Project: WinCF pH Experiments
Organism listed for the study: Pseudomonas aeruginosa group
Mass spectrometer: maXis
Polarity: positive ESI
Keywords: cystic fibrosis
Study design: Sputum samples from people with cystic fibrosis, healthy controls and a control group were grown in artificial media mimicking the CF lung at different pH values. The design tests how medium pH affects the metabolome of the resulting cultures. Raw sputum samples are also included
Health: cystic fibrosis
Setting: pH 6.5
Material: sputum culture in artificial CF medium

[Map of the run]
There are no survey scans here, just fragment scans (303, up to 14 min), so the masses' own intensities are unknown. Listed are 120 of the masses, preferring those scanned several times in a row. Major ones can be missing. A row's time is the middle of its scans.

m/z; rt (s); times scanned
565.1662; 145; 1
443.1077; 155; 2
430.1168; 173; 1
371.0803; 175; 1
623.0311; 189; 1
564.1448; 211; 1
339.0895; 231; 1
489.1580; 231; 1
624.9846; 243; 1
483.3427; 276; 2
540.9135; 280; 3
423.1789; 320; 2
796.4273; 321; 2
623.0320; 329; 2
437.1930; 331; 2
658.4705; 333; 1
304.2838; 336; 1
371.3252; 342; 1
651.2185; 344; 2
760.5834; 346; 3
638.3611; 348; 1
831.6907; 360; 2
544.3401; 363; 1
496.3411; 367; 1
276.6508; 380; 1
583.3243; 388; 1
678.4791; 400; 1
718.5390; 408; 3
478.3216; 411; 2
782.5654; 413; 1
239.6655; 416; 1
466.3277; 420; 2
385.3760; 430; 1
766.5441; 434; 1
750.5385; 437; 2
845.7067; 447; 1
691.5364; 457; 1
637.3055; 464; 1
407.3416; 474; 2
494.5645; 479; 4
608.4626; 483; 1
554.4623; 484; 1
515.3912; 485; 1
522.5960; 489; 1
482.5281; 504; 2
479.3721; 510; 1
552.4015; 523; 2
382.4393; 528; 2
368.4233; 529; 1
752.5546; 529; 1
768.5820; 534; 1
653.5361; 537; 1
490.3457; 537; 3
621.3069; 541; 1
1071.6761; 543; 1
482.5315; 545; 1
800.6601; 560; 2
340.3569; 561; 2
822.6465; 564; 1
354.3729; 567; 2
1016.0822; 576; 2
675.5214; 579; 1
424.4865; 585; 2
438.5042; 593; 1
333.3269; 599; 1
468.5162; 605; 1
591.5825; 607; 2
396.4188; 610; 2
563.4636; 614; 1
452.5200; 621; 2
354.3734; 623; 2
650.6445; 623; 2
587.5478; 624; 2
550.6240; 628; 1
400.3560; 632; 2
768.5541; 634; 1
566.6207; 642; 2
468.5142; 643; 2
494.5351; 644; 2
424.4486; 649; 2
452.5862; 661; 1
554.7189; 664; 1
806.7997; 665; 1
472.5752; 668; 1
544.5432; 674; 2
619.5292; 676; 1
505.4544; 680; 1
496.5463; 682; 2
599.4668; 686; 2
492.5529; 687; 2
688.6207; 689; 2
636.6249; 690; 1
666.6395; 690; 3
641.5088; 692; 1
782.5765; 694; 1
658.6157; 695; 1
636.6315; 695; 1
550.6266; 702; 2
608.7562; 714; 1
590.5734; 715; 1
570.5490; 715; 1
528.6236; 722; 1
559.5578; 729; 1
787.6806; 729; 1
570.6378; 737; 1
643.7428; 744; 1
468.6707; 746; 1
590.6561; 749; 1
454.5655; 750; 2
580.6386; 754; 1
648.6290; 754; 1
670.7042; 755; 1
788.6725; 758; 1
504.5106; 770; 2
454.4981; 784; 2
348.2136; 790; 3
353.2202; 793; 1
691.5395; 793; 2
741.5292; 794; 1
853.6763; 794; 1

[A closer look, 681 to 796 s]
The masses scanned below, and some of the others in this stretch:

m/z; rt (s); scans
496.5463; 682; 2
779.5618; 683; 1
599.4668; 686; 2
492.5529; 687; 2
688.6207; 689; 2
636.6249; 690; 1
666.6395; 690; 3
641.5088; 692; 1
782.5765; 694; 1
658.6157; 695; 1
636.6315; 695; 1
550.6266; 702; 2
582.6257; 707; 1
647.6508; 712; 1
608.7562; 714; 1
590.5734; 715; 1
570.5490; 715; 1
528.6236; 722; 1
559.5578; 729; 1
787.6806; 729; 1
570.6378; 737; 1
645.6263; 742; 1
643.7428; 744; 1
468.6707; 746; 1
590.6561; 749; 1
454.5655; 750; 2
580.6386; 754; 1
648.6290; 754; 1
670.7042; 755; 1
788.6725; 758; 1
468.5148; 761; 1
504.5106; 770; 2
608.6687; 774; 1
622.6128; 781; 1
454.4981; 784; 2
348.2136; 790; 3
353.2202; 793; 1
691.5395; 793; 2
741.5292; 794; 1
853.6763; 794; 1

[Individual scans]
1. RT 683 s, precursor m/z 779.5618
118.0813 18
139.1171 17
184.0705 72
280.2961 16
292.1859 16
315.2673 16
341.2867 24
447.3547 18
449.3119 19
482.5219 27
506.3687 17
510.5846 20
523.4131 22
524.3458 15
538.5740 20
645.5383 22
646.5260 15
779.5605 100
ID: No annotation.

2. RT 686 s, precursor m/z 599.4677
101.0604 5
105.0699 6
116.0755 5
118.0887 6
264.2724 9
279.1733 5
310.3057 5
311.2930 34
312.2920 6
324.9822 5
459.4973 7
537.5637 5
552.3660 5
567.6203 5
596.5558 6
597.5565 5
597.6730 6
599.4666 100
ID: Ion formula probably C38H63O5+.

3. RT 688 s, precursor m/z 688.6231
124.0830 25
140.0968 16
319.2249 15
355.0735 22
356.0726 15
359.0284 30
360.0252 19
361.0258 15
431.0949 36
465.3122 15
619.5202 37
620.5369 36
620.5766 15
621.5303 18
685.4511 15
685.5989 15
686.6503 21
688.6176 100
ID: Ion formula C42H83NNaO4+; adduct and structure open. Another ion of the same compound would help confirm this.

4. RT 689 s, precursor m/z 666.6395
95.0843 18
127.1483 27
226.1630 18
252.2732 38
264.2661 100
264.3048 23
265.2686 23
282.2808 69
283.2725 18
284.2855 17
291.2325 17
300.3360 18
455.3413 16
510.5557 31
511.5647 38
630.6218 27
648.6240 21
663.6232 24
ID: Ion formula C42H84NO4+; adduct and structure open. This scan alone may not settle the call.

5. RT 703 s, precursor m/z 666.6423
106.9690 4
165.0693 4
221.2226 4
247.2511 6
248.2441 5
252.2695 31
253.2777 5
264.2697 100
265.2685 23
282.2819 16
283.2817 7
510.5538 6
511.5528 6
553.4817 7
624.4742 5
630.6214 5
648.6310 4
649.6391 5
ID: Likely the lipid Cer 42:1;O3 (C42H83NO4, [M+H]+).
Assigned peaks:
252.2695 = C17H34N+
264.2697 = C18H34N+
630.6214 = C42H80NO2+ loss of 2 H2O
648.6310 = C42H82NO3+ loss of H2O

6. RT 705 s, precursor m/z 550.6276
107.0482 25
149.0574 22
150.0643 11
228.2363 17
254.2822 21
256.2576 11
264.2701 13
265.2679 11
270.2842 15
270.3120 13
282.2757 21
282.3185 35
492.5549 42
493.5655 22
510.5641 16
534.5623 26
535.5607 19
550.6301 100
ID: Ion formula probably C38H80N+. Some main peaks are unassigned, so the spectrum may be mixed.

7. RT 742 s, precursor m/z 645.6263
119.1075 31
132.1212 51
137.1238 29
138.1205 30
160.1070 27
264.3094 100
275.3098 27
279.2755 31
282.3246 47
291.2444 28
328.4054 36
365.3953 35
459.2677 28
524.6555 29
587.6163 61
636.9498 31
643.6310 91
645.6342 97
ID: By mass alone: 160.1070 C6H14N3O2+, 119.1075 C6H15O2+.

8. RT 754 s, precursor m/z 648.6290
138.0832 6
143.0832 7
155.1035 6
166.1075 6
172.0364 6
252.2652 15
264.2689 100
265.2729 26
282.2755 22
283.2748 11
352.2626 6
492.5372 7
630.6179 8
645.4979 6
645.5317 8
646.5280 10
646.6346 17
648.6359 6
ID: Likely formula C42H81NO3 ([M+H]+, ion C42H82NO3+).
Assigned peaks:
264.2689 = C18H34N+
630.6179 = C42H80NO2+ loss of H2O
648.6359 = precursor

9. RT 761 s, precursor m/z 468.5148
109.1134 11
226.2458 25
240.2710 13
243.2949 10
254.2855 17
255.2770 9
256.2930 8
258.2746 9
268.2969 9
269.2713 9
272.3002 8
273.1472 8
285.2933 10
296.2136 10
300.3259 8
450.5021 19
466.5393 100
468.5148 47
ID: Ion formula probably C31H66NO+. Some main peaks are unassigned, so the spectrum may be mixed.

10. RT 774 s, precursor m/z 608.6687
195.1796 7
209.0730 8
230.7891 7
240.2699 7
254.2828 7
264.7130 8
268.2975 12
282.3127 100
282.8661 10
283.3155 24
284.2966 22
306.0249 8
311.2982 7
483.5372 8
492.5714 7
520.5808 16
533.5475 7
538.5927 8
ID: Ion formula probably C41H86NO+. This scan alone may not settle the call.

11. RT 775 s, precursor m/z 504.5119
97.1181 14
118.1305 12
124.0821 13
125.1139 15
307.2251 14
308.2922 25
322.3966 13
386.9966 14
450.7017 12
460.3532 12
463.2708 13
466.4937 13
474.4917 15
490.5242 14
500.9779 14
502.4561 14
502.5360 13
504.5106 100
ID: Ion formula C32H67NNaO+; adduct and structure open. Another ion of the same compound would help confirm this. Some main peaks are unassigned, so the spectrum may be mixed.

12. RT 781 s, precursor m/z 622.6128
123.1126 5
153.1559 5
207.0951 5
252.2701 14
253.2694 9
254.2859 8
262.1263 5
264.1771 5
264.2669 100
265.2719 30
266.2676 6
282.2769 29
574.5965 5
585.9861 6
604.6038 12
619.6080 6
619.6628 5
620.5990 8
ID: [M+H]+ of Cer 18:1;O2/22:0, C40H79NO3 (rule-based lipid annotation).
Assigned peaks:
264.2669 = C18H34N+
282.2769 = C18H36NO+
604.6038 = C40H78NO2+ loss of H2O

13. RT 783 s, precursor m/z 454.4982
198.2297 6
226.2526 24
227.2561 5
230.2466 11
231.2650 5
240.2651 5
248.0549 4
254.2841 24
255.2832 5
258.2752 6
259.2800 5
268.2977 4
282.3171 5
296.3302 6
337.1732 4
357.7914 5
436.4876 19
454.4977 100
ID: Ion formula C30H64NO+; adduct and structure open.

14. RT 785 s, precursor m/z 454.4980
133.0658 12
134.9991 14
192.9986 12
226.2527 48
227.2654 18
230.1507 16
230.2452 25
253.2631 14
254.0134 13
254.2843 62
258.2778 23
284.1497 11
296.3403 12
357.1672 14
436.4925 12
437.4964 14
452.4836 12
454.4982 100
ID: Ion formula probably C30H64NO+.

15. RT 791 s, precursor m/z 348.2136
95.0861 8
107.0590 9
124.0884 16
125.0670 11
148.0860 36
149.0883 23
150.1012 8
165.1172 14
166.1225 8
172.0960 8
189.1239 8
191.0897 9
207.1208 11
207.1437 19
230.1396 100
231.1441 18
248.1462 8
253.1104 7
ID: By mass alone: 148.0860 C8H10N3+, 95.0861 C7H11+.

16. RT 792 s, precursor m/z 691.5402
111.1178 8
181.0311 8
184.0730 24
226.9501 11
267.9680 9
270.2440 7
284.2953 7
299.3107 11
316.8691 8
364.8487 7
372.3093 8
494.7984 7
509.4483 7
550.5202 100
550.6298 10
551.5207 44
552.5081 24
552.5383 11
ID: Ion formula probably C37H76N2O7P+. This scan alone may not settle the call.
Assigned peaks:
184.0730 = C5H15NO4P+
270.2440 = C16H32NO2+
284.2953 = C18H38NO+
372.3093 = C21H42NO4+
550.5202 = C35H68NO3+

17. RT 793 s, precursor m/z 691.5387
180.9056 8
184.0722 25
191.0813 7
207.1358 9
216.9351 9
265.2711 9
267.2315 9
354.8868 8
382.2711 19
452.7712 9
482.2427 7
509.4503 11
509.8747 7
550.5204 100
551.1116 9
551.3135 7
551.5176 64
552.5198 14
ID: Ion formula probably C37H76N2O7P+. This scan alone may not settle the call.
Assigned peaks:
184.0722 = C5H15NO4P+
191.0813 = C10H11N2O2+
267.2315 = C17H31O2+
382.2711 = C18H41NO5P+
550.5204 = C35H68NO3+

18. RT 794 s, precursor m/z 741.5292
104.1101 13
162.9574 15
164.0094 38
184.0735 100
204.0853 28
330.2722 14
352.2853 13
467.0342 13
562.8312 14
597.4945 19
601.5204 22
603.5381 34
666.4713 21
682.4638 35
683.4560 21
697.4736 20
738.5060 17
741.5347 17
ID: Ion formula probably C41H75NO8P+. What was isolated is the M+1 isotope of that ion.

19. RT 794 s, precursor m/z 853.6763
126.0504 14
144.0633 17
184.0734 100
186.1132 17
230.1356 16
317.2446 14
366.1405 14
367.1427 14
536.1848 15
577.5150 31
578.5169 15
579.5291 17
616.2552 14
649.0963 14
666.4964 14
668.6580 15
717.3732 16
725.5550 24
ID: Ion formula probably C49H94N2O7P+. This scan alone may not settle the call.

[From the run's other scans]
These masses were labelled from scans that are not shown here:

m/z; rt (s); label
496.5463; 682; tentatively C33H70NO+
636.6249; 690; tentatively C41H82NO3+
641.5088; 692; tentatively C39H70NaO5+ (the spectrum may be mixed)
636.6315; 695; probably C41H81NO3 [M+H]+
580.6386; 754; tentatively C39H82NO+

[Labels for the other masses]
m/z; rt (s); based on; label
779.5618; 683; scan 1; unknown
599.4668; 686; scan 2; tentatively C38H63O5+
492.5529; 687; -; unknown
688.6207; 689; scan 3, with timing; probably [M+Na]+ of the molecule that gives 666.6395 (likely Cer 42:1;O3)
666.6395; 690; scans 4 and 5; likely Cer 42:1;O3, C42H83NO4 [M+H]+
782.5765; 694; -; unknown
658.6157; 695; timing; probably [M+Na]+ of the molecule that gives 636.6315 (C41H81NO3)
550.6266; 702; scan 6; tentatively C38H80N+ (the spectrum may be mixed)
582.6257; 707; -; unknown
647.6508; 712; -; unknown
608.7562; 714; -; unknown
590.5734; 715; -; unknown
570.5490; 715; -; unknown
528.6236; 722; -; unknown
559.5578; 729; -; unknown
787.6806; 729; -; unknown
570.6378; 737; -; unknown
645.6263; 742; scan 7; unknown
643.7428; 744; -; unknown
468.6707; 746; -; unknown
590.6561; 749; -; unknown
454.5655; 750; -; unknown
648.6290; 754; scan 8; probably C42H81NO3 [M+H]+
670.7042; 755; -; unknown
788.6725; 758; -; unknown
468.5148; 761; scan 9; tentatively C31H66NO+ (the spectrum may be mixed)
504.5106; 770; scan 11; probably C32H67NNaO+ (the spectrum may be mixed)
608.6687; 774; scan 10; tentatively C41H86NO+
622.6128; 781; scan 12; Cer 18:1;O2/22:0, C40H79NO3 [M+H]+
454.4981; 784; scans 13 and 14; probably C30H64NO+
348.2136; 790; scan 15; unknown
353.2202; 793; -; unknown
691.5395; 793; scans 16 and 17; tentatively C37H76N2O7P+
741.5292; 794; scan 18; perhaps an isotope peak of C41H75NO8P+
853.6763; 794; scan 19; tentatively C49H94N2O7P+

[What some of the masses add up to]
- At 690 s, 2 masses probably come from one molecule, likely Cer 42:1;O3 (C42H83NO4): 666.6395 [M+H]+ and 688.6207 [M+Na]+.
- At 695 s, 2 masses probably come from one molecule, C41H81NO3: 636.6315 [M+H]+ and 658.6157 [M+Na]+.